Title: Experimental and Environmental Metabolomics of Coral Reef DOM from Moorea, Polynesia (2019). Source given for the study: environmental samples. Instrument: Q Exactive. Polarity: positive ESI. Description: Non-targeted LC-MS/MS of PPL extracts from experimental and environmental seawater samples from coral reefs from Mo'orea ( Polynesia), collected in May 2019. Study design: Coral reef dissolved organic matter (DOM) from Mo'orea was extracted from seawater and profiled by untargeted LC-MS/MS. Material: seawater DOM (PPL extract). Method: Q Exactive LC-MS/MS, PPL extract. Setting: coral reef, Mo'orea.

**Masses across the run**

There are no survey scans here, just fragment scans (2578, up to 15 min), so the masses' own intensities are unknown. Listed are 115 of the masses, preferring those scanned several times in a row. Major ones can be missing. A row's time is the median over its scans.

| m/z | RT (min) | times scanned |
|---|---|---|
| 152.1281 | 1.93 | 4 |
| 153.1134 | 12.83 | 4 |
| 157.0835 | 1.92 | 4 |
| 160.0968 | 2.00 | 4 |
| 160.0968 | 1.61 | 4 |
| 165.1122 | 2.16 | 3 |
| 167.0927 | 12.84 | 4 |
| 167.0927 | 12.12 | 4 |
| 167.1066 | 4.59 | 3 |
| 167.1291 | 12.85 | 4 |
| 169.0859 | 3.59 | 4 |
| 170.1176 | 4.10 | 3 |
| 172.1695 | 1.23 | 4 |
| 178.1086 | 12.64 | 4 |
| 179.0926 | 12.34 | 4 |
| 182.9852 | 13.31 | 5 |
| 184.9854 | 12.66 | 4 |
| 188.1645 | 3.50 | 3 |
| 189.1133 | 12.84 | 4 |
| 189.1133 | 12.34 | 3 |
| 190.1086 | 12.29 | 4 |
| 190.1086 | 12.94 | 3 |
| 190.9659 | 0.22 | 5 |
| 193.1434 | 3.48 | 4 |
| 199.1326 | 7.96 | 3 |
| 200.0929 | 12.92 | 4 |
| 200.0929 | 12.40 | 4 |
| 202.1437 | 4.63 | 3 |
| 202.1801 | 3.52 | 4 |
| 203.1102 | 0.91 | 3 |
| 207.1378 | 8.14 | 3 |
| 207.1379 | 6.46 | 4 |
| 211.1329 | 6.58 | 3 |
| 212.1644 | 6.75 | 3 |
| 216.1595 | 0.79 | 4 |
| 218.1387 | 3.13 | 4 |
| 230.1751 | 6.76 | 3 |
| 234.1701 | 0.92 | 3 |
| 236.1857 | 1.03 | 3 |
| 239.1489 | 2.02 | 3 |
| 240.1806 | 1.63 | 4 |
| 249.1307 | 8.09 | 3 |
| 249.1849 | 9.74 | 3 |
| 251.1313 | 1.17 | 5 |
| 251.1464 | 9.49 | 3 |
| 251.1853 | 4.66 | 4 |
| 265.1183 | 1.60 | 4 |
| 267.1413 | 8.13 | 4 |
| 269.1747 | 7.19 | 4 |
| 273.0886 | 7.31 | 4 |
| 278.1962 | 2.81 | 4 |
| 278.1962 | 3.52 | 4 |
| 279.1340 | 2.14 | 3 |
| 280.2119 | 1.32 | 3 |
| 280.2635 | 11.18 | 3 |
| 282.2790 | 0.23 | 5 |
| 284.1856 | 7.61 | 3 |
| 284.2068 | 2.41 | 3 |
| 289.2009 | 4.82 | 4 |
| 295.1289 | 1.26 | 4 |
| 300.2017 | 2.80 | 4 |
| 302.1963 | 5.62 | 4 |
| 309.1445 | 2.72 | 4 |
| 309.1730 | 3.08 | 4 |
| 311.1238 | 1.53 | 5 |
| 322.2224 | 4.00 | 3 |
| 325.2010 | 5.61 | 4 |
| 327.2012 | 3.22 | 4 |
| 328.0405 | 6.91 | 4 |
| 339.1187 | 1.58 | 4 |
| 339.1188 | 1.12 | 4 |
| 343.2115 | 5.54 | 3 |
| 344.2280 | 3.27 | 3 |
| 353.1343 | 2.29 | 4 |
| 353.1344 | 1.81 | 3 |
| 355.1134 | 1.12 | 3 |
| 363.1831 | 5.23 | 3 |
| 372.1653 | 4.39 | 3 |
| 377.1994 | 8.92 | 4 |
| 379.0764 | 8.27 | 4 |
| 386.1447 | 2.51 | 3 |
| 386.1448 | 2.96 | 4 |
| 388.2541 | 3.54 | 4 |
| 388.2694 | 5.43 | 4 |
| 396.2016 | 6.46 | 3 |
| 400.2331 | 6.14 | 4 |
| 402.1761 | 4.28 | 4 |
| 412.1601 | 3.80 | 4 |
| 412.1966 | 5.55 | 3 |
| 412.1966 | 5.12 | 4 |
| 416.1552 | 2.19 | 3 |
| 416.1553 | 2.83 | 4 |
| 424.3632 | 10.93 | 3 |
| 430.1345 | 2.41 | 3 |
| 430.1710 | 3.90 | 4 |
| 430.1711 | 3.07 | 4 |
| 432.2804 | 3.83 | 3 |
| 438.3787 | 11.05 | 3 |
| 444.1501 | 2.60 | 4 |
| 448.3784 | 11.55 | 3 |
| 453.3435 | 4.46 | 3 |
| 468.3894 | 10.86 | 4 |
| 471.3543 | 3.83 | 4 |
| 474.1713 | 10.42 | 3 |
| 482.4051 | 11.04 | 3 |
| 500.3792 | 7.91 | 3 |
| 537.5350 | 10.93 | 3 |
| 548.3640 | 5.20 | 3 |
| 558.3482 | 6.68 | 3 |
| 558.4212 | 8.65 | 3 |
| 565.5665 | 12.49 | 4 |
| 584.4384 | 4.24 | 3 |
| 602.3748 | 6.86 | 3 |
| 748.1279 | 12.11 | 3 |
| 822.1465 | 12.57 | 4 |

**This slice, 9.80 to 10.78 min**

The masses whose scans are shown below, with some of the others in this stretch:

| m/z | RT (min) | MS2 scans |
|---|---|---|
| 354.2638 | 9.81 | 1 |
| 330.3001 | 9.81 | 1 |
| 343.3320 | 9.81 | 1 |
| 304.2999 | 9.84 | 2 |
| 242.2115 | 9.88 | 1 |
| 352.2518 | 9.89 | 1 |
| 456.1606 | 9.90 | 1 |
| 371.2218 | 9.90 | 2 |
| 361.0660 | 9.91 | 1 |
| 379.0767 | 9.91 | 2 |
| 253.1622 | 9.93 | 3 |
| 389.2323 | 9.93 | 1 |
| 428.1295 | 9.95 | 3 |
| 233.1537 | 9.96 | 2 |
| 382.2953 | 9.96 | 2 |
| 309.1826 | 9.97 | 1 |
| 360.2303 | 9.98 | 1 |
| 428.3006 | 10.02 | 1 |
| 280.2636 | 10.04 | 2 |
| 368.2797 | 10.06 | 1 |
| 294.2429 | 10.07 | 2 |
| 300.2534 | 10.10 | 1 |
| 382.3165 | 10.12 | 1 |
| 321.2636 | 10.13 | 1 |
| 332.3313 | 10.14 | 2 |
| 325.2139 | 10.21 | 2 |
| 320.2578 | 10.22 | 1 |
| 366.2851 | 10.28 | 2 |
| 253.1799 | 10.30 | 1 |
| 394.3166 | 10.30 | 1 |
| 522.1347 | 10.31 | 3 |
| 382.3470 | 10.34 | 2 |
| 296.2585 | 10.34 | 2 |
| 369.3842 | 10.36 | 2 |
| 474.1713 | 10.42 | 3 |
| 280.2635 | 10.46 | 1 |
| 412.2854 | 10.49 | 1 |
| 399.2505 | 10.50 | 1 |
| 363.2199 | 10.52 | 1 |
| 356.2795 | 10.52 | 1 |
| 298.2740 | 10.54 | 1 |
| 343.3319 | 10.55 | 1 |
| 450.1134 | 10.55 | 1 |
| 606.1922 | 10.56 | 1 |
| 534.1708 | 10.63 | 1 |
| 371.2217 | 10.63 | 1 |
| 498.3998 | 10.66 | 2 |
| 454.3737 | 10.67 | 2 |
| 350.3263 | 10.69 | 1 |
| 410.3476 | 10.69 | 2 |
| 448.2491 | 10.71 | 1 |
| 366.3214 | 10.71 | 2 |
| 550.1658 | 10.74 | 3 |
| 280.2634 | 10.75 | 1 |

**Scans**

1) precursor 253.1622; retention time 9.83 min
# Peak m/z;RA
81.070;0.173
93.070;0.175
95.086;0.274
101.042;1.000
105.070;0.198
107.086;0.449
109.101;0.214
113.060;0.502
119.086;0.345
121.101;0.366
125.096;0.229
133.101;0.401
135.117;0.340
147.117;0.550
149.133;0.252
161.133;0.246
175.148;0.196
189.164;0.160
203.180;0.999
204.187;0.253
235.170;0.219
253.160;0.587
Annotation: Low-mass fragments fit 161.133 C12H17+, 149.133 C11H17+, 147.117 C11H15+, 135.117 C10H15+, 133.101 C10H13+, 125.096 C8H13O+, 119.086 C9H11+, 109.101 C8H13+, 107.086 C8H11+, 105.070 C8H9+, 95.086 C7H11+, 93.070 C7H9+, 81.070 C6H9+. Ranked ion formulas (unconfirmed): C15H25OS+, score 0.33.

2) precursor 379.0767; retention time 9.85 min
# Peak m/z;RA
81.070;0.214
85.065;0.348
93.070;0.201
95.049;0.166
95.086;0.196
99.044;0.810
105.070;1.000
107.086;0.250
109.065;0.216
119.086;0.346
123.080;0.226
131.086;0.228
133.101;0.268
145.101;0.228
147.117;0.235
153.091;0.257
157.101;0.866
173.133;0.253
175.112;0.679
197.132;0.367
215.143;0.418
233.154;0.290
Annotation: Low-mass fragments fit 173.133 C13H17+, 157.101 C12H13+, 153.091 C9H13O2+, 147.117 C11H15+, 145.101 C11H13+, 133.101 C10H13+, 131.086 C10H11+, 123.080 C8H11O+, 119.086 C9H11+, 109.065 C7H9O+, 107.086 C8H11+, 105.070 C8H9+, 99.044 C5H7O2+, 95.086 C7H11+, 95.049 C6H7O+, 93.070 C7H9+, 85.065 C5H9O+, 81.070 C6H9+. Ranked ion formulas (unconfirmed): C16H20BrN4O2+, score 0.30; C19H20ClO4S+, score 0.11.

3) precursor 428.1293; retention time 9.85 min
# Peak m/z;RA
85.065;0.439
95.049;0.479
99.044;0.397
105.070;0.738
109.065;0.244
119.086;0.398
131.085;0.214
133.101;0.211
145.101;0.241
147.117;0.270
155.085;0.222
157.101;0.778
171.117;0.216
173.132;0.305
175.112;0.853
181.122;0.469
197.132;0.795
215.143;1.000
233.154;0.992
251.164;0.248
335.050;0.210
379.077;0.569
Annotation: Low-mass fragments fit 173.132 C13H17+, 171.117 C13H15+, 157.101 C12H13+, 155.085 C12H11+, 147.117 C11H15+, 145.101 C11H13+, 133.101 C10H13+, 131.085 C10H11+, 119.086 C9H11+, 109.065 C7H9O+, 105.070 C8H9+, 99.044 C5H7O2+, 95.049 C6H7O+, 85.065 C5H9O+. Ranked ion formulas (unconfirmed): C17H22N3O10+, score 0.16.

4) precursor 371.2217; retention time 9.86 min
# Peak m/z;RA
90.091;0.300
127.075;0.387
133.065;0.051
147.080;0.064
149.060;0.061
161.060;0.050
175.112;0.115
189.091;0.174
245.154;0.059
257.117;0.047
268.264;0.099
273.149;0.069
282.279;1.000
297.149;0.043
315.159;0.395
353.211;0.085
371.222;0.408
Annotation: Tentative composition C23H31O4+.

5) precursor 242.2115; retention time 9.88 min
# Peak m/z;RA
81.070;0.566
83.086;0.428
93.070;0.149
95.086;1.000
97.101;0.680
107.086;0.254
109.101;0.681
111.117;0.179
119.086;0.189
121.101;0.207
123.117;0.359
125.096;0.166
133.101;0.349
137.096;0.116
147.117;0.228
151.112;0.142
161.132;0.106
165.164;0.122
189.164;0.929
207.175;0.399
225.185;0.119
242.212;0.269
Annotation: The ion is C14H28NO2+.
Peaks: 81.070 C6H9+ (C8H19NO2 lost) | 83.086 C6H11+ (C8H17NO2 lost) | 93.070 C7H9+ | 95.086 C7H11+ (C7H17NO2 lost) | 97.101 C7H13+ (C7H15NO2 lost) | 107.086 C8H11+ | 109.101 C8H13+ (C6H15NO2 lost) | 111.117 C8H15+ (C6H13NO2 lost) | 119.086 C9H11+ | 123.117 C9H15+ (C5H13NO2 lost) | 125.096 C8H13O+ (C6H15NO lost) | 133.101 C10H13+ | 147.117 C11H15+ | 161.132 C12H17+ | 165.164 C12H21+ (C2H7NO2 lost) | 189.164 C14H21+ (2 H2O + NH3 lost) | 207.175 C14H23O+ (H2O + NH3 lost) | 225.185 C14H25O2+ (NH3 lost) | 242.212 precursor

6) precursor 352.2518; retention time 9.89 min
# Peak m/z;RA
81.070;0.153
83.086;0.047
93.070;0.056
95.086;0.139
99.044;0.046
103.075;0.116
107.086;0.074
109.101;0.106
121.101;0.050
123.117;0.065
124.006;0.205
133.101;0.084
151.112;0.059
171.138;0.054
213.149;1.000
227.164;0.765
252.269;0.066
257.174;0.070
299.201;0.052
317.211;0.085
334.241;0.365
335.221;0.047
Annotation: C17H38NO4S+; most likely C17H37NO4S as [M+H]+. No structure assigned.

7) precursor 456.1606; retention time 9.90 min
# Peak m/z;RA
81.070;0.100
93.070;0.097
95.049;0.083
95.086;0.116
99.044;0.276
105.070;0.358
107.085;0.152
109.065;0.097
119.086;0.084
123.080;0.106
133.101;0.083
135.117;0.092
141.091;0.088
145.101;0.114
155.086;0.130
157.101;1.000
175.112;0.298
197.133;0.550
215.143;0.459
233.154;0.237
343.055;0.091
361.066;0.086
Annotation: Ranked ion formulas (unconfirmed): C28H23FNO4+, score 0.55; C19H26N3O10+, score 0.11. Top candidate: [M+H]+ of C28H22FNO4. If C28H23FNO4+: assigned product ions: 197.133 C15H17+, 175.112 C12H15O+, 157.101 C12H13+, 155.086 C12H11+, 145.101 C11H13+, 141.091 C8H13O2+, 135.117 C10H15+, 133.101 C10H13+, 123.080 C8H11O+, 119.086 C9H11+, 109.065 C7H9O+, 107.085 C8H11+, 105.070 C8H9+, 99.044 C5H7O2+, 95.086 C7H11+, 95.049 C6H7O+, 93.070 C7H9+, 81.070 C6H9+.

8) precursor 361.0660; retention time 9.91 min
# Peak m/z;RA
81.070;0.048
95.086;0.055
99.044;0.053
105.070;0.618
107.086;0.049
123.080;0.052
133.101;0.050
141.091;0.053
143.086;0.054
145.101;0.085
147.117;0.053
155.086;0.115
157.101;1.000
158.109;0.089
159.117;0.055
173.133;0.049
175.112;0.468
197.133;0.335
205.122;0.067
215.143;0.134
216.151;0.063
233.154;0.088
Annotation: Low-mass fragments fit 159.117 C12H15+, 157.101 C12H13+, 155.086 C12H11+, 147.117 C11H15+, 145.101 C11H13+, 143.086 C11H11+, 141.091 C8H13O2+, 133.101 C10H13+, 123.080 C8H11O+, 105.070 C8H9+, 99.044 C5H7O2+, 95.086 C7H11+. Ranked ion formulas (unconfirmed): C16H18BrN4O+, score 0.15.

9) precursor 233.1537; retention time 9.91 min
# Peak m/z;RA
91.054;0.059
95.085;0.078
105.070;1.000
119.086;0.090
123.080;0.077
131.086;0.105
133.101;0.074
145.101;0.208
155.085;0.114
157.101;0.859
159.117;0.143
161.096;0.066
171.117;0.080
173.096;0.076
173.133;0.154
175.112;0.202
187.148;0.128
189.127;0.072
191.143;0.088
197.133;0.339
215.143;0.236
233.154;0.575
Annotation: The ion is C15H21O2+.
Peaks: 91.054 C7H7+ (C8H14O2 lost) | 95.085 C7H11+ (C8H10O2 lost) | 105.070 C8H9+ (C7H12O2 lost) | 119.086 C9H11+ (C6H10O2 lost) | 123.080 C8H11O+ (C7H10O lost) | 131.086 C10H11+ (C5H10O2 lost) | 133.101 C10H13+ (C5H8O2 lost) | 145.101 C11H13+ (C4H8O2 lost) | 155.085 C12H11+ | 157.101 C12H13+ (C3H8O2 lost) | 159.117 C12H15+ (C3H6O2 lost) | 161.096 C11H13O+ (C4H8O lost) | 171.117 C13H15+ (C2H6O2 lost) | 173.096 C12H13O+ (C3H8O lost) | 173.133 C13H17+ (C2H4O2 lost) | 175.112 C12H15O+ (C3H6O lost) | 187.148 C14H19+ (CH2O2 lost) | 189.127 C13H17O+ (C2H4O lost) | 191.143 C13H19O+ (C2H2O lost) | 197.133 C15H17+ (2 H2O lost) | 215.143 C15H19O+ (H2O lost) | 233.154 precursor

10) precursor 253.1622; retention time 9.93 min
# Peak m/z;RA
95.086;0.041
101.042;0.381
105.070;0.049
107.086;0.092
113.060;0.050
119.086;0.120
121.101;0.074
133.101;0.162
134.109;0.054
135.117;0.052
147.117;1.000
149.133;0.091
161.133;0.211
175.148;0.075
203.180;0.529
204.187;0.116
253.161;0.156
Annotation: Tentative composition C15H25OS+.
Peaks: 95.086 C7H11+ (C8H14OS lost) | 101.042 C5H9S+ (C10H16O lost) | 105.070 C8H9+ (C7H16OS lost) | 107.086 C8H11+ (C7H14OS lost) | 119.086 C9H11+ (C6H14OS lost) | 133.101 C10H13+ (C5H12OS lost) | 135.117 C10H15+ (C5H10OS lost) | 147.117 C11H15+ (C4H10OS lost) | 149.133 C11H17+ (C4H8OS lost) | 161.133 C12H17+ (C3H8OS lost) | 175.148 C13H19+ (C2H6OS lost) | 203.180 C15H23+ (H2OS lost) | 204.187 C15H24+• | 253.161 precursor

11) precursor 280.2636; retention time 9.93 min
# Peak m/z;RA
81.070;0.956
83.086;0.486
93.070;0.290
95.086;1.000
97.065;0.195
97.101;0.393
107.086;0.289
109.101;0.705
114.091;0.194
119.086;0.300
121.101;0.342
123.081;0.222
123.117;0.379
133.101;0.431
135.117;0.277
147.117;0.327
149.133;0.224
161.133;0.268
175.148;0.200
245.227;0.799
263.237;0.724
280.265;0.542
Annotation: Probably FA 18:2 amide, C18H33NO, as [M+H]+.
Peaks: 81.070 C6H9+ (C12H25NO lost) | 83.086 C6H11+ (C12H23NO lost) | 93.070 C7H9+ (C11H25NO lost) | 95.086 C7H11+ (C11H23NO lost) | 97.065 C6H9O+ (C12H25N lost) | 97.101 C7H13+ (C11H21NO lost) | 107.086 C8H11+ (C10H23NO lost) | 109.101 C8H13+ (C10H21NO lost) | 114.091 C6H12NO+ (C12H22 lost) | 119.086 C9H11+ | 123.081 C8H11O+ (C10H23N lost) | 123.117 C9H15+ (C9H19NO lost) | 133.101 C10H13+ | 135.117 C10H15+ (C8H19NO lost) | 147.117 C11H15+ | 149.133 C11H17+ (C7H17NO lost) | 245.227 C18H29+ (H2O + NH3 lost) | 263.237 C18H31O+ (NH3 lost) | 280.265 precursor

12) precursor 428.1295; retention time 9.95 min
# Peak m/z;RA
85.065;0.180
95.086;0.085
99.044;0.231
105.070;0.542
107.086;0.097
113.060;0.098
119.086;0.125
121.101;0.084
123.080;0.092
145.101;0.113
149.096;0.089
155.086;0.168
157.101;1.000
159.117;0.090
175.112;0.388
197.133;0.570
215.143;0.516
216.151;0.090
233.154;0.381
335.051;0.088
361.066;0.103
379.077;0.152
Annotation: Ranked ion formulas (unconfirmed): C17H22N3O10+, score 0.75. Top candidate: [M+H]+ of C17H21N3O10. If C17H22N3O10+: assigned ions: 379.077 C16H15N2O9+, 361.066 C16H13N2O8+, 335.051 C14H11N2O8+, 233.154 C15H21O2+, 215.143 C15H19O+, 197.133 C15H17+, 175.112 C12H15O+, 159.117 C12H15+, 157.101 C12H13+, 155.086 C12H11+, 149.096 C10H13O+, 145.101 C11H13+, 123.080 C8H11O+, 119.086 C9H11+, 113.060 C6H9O2+, 107.086 C8H11+, 105.070 C8H9+, 99.044 C5H7O2+, 95.086 C7H11+, 85.065 C5H9O+.

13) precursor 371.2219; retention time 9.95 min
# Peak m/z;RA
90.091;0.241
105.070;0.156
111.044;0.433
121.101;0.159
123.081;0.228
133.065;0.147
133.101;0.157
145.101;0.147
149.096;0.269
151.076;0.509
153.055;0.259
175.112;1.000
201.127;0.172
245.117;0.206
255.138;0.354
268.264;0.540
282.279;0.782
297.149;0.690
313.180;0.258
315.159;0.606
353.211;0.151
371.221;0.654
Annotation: Tentative composition C23H31O4+.
Peaks: 105.070 C8H9+ | 111.044 C6H7O2+ | 123.081 C8H11O+ | 133.065 C9H9O+ | 133.101 C10H13+ | 145.101 C11H13+ | 149.096 C10H13O+ | 151.076 C9H11O2+ | 153.055 C8H9O3+ | 175.112 C12H15O+ (C11H16O3 lost) | 201.127 C14H17O+ (C9H14O3 lost) | 245.117 C15H17O3+ (C8H14O lost) | 255.138 C17H19O2+ (C6H12O2 lost) | 297.149 C19H21O3+ (C4H10O lost) | 313.180 C20H25O3+ (C3H6O lost) | 315.159 C19H23O4+ (C4H8 lost) | 353.211 C23H29O3+ (H2O lost) | 371.221 precursor

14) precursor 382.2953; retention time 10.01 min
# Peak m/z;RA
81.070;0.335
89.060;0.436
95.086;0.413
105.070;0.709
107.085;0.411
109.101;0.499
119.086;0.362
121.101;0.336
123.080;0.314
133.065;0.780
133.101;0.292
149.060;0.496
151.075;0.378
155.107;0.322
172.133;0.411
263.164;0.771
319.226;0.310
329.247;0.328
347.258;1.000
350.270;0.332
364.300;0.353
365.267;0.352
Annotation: The ion is C22H40NO4+.
Peaks: 81.070 C6H9+ | 95.086 C7H11+ | 105.070 C8H9+ | 107.085 C8H11+ | 109.101 C8H13+ | 119.086 C9H11+ | 123.080 C8H11O+ | 133.065 C9H9O+ | 133.101 C10H13+ | 149.060 C9H9O2+ | 151.075 C9H11O2+ | 155.107 C9H15O2+ | 172.133 C9H18NO2+ | 319.226 C20H31O3+ | 329.247 C22H33O2+ (2 H2O + NH3 lost) | 347.258 C22H35O3+ (H2O + NH3 lost) | 350.270 C21H36NO3+ (CH4O lost)

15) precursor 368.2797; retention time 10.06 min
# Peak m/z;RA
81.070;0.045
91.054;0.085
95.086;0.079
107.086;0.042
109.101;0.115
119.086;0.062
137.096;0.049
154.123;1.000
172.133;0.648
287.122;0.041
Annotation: The ion is C21H38NO4+.
Peaks: 81.070 C6H9+ | 91.054 C7H7+ | 95.086 C7H11+ | 107.086 C8H11+ | 109.101 C8H13+ | 119.086 C9H11+ | 137.096 C9H13O+ | 154.123 C9H16NO+ | 172.133 C9H18NO2+ (C12H20O2 lost)

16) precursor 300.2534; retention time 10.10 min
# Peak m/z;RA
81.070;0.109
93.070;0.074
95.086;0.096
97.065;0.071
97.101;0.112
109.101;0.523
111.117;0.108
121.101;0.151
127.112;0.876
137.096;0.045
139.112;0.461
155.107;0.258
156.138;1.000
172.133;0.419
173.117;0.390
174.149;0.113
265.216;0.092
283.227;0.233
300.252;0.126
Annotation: The ion is C17H34NO3+.
Peaks: 81.070 C6H9+ | 93.070 C7H9+ | 95.086 C7H11+ | 97.065 C6H9O+ | 97.101 C7H13+ | 109.101 C8H13+ (C9H21NO3 lost) | 111.117 C8H15+ (C9H19NO3 lost) | 127.112 C8H15O+ (C9H19NO2 lost) | 137.096 C9H13O+ | 139.112 C9H15O+ (C8H19NO2 lost) | 155.107 C9H15O2+ (C8H19NO lost) | 156.138 C9H18NO+ (C8H16O2 lost) | 172.133 C9H18NO2+ (C8H16O lost) | 173.117 C9H17O3+ (C8H17N lost) | 174.149 C9H20NO2+ (C8H14O lost) | 265.216 C17H29O2+ (H2O + NH3 lost) | 283.227 C17H31O3+ (NH3 lost) | 300.252 precursor

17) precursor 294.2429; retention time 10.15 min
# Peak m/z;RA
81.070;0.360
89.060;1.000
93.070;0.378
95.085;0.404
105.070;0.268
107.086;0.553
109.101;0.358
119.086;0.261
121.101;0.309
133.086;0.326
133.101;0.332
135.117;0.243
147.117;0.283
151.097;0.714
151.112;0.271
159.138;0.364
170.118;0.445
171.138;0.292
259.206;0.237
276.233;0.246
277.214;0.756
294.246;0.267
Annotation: The ion is C18H32NO2+.
Peaks: 81.070 C6H9+ | 93.070 C7H9+ | 95.085 C7H11+ (C11H21NO2 lost) | 105.070 C8H9+ (C10H23NO2 lost) | 107.086 C8H11+ (C10H21NO2 lost) | 109.101 C8H13+ (C10H19NO2 lost) | 119.086 C9H11+ (C9H21NO2 lost) | 133.101 C10H13+ (C8H19NO2 lost) | 135.117 C10H15+ (C8H17NO2 lost) | 147.117 C11H15+ (C7H17NO2 lost) | 151.112 C10H15O+ (C8H17NO lost) | 159.138 C9H19O2+ (C9H13N lost) | 170.118 C9H16NO2+ (C9H16 lost) | 171.138 C10H19O2+ (C8H13N lost) | 259.206 C18H27O+ (H2O + NH3 lost) | 276.233 C18H30NO+ (H2O lost) | 294.246 precursor

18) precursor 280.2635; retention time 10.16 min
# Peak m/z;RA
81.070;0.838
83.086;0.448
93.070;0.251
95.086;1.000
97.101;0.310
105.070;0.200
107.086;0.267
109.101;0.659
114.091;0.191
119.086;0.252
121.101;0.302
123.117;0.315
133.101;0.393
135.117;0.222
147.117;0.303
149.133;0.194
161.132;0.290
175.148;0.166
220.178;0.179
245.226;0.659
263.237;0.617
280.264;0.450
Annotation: The ion is C18H34NO+. Class: Fatty Acyls.
Peaks: 81.070 C6H9+ (C12H25NO lost) | 83.086 C6H11+ (C12H23NO lost) | 93.070 C7H9+ (C11H25NO lost) | 95.086 C7H11+ (C11H23NO lost) | 97.101 C7H13+ (C11H21NO lost) | 105.070 C8H9+ | 107.086 C8H11+ (C10H23NO lost) | 109.101 C8H13+ (C10H21NO lost) | 114.091 C6H12NO+ (C12H22 lost) | 119.086 C9H11+ | 123.117 C9H15+ (C9H19NO lost) | 133.101 C10H13+ | 135.117 C10H15+ (C8H19NO lost) | 147.117 C11H15+ | 149.133 C11H17+ (C7H17NO lost) | 245.226 C18H29+ (H2O + NH3 lost) | 263.237 C18H31O+ (NH3 lost) | 280.264 precursor

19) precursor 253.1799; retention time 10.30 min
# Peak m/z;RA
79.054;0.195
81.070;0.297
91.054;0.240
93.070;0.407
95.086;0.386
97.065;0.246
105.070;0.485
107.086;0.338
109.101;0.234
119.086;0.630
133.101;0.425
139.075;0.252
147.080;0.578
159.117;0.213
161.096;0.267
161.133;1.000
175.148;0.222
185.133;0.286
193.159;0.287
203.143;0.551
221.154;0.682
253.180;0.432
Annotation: The ion is C15H25O3+.
Peaks: 79.054 C6H7+ (C9H18O3 lost) | 81.070 C6H9+ (C9H16O3 lost) | 91.054 C7H7+ (C8H18O3 lost) | 93.070 C7H9+ (C8H16O3 lost) | 95.086 C7H11+ (C8H14O3 lost) | 97.065 C6H9O+ (C9H16O2 lost) | 105.070 C8H9+ (C7H16O3 lost) | 107.086 C8H11+ (C7H14O3 lost) | 109.101 C8H13+ (C7H12O3 lost) | 119.086 C9H11+ (C6H14O3 lost) | 133.101 C10H13+ (C5H12O3 lost) | 139.075 C8H11O2+ (C7H14O lost) | 159.117 C12H15+ | 161.133 C12H17+ (C3H8O3 lost) | 175.148 C13H19+ (C2H6O3 lost) | 185.133 C14H17+ | 193.159 C13H21O+ (C2H4O2 lost) | 203.143 C14H19O+ | 221.154 C14H21O2+ (CH4O lost) | 253.180 precursor

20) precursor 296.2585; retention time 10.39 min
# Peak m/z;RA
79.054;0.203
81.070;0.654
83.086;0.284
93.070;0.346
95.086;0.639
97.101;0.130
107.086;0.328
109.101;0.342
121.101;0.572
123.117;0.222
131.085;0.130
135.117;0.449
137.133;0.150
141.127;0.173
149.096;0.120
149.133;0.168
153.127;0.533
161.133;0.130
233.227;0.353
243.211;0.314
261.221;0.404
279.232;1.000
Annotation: The ion is C18H34NO2+.
Peaks: 79.054 C6H7+ | 81.070 C6H9+ | 83.086 C6H11+ | 93.070 C7H9+ | 95.086 C7H11+ | 97.101 C7H13+ (C11H21NO2 lost) | 107.086 C8H11+ (C10H23NO2 lost) | 109.101 C8H13+ (C10H21NO2 lost) | 123.117 C9H15+ (C9H19NO2 lost) | 131.085 C10H11+ | 135.117 C10H15+ (C8H19NO2 lost) | 137.133 C10H17+ (C8H17NO2 lost) | 141.127 C9H17O+ (C9H17NO lost) | 149.096 C10H13O+ | 149.133 C11H17+ (C7H17NO2 lost) | 153.127 C10H17O+ (C8H17NO lost) | 161.133 C12H17+ | 233.227 C17H29+ (CH5NO2 lost) | 243.211 C18H27+ (2 H2O + NH3 lost) | 261.221 C18H29O+ (H2O + NH3 lost) | 279.232 C18H31O2+ (NH3 lost)

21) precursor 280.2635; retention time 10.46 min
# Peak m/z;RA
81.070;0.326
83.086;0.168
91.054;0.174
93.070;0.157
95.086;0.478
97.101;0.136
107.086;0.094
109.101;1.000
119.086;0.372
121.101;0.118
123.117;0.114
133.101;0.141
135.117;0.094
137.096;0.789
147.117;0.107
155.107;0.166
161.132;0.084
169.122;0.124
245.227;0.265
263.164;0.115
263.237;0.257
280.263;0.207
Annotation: The ion is C18H34NO+. Class: Fatty Acyls.
Peaks: 81.070 C6H9+ (C12H25NO lost) | 83.086 C6H11+ (C12H23NO lost) | 91.054 C7H7+ | 93.070 C7H9+ (C11H25NO lost) | 95.086 C7H11+ (C11H23NO lost) | 97.101 C7H13+ (C11H21NO lost) | 107.086 C8H11+ (C10H23NO lost) | 109.101 C8H13+ (C10H21NO lost) | 119.086 C9H11+ | 123.117 C9H15+ (C9H19NO lost) | 133.101 C10H13+ | 135.117 C10H15+ (C8H19NO lost) | 137.096 C9H13O+ (C9H21N lost) | 147.117 C11H15+ | 245.227 C18H29+ (H2O + NH3 lost) | 263.237 C18H31O+ (NH3 lost) | 280.263 precursor

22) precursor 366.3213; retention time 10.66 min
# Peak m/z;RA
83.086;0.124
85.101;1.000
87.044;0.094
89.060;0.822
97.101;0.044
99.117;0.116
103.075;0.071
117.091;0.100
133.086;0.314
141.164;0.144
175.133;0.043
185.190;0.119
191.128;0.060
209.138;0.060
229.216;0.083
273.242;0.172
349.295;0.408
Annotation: C19H44NO5+; most likely C19H40O5 as [M+NH4]+. No structure assigned. Class: Organooxygen compounds.
Peaks: 83.086 C6H11+ | 85.101 C6H13+ | 87.044 C4H7O2+ | 97.101 C7H13+ | 99.117 C7H15+ | 103.075 C5H11O2+ | 117.091 C6H13O2+ | 141.164 C10H21+ | 175.133 C9H19O3+ | 185.190 C12H25O+ | 191.128 C9H19O4+ | 209.138 C9H21O5+ (C10H23N lost) | 273.242 C16H33O3+ | 349.295 C19H41O5+ (NH3 lost)

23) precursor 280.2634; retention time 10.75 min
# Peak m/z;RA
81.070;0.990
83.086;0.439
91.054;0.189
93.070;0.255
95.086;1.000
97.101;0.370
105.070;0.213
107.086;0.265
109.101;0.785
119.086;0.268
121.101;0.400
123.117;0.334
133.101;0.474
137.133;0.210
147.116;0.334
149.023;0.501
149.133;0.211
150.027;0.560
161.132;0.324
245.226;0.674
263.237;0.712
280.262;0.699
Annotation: The ion is C18H34NO+.
Peaks: 81.070 C6H9+ (C12H25NO lost) | 83.086 C6H11+ (C12H23NO lost) | 91.054 C7H7+ | 93.070 C7H9+ (C11H25NO lost) | 95.086 C7H11+ (C11H23NO lost) | 97.101 C7H13+ (C11H21NO lost) | 105.070 C8H9+ | 107.086 C8H11+ (C10H23NO lost) | 109.101 C8H13+ (C10H21NO lost) | 119.086 C9H11+ | 123.117 C9H15+ (C9H19NO lost) | 133.101 C10H13+ | 137.133 C10H17+ (C8H17NO lost) | 147.116 C11H15+ | 149.133 C11H17+ (C7H17NO lost) | 245.226 C18H29+ (H2O + NH3 lost) | 263.237 C18H31O+ (NH3 lost) | 280.262 precursor

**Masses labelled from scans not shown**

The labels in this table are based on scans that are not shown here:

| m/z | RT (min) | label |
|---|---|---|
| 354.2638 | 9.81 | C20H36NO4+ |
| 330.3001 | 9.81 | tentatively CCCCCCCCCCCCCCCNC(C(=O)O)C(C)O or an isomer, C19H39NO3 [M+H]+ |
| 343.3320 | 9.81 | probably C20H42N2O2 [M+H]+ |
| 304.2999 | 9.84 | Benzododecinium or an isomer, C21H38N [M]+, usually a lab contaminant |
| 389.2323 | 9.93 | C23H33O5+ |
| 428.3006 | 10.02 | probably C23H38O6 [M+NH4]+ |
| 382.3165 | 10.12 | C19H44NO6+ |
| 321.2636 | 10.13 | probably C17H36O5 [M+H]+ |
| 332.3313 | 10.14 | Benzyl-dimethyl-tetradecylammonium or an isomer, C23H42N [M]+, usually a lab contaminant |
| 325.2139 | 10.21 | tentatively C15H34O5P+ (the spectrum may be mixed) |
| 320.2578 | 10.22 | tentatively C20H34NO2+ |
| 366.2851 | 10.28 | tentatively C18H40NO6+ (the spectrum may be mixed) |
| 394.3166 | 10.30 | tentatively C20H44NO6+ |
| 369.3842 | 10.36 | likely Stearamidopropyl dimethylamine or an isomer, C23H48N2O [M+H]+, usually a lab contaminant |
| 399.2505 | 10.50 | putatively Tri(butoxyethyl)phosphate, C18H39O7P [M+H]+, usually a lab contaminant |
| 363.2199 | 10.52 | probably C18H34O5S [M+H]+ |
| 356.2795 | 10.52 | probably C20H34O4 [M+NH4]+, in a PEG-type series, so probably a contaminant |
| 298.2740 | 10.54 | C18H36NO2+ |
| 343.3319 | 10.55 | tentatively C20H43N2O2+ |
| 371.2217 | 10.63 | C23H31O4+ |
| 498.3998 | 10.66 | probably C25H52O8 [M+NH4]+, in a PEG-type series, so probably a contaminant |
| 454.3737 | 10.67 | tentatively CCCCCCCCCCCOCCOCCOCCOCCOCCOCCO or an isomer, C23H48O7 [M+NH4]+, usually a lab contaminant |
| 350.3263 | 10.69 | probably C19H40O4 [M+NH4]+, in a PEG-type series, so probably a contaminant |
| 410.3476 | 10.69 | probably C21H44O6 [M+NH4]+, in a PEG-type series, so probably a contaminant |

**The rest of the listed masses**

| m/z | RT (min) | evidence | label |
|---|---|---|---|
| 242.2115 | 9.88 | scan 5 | C14H28NO2+ |
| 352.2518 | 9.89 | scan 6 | probably C17H37NO4S [M+H]+ |
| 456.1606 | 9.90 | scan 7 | unlabelled |
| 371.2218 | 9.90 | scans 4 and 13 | tentatively C23H31O4+ |
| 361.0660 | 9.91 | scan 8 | unlabelled |
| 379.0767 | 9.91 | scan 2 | unlabelled |
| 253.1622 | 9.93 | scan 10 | tentatively C15H25OS+ |
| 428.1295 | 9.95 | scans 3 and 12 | unlabelled |
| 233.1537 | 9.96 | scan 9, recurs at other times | C15H21O2+ (perhaps background, or a peak's tail) |
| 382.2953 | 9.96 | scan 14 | C22H40NO4+ |
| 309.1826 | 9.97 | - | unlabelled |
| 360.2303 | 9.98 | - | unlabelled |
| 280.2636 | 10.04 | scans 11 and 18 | likely FA 18:2 amide, C18H33NO [M+H]+ |
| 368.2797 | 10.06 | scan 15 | C21H38NO4+ |
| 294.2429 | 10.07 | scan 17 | C18H32NO2+ |
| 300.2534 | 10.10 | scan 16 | C17H34NO3+ |
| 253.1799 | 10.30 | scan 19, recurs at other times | C15H25O3+ (perhaps background, or a peak's tail) |
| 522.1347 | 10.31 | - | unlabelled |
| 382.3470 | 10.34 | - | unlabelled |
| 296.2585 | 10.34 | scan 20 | C18H34NO2+ |
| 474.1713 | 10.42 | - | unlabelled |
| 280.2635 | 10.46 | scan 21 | C18H34NO+ |
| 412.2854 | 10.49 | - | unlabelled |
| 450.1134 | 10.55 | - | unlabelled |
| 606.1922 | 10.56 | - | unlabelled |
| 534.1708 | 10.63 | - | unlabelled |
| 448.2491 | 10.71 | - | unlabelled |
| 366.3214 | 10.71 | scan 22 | probably C19H40O5 [M+NH4]+, in a PEG-type series, so probably a contaminant |
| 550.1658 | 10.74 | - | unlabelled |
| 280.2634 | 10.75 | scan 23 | C18H34NO+ |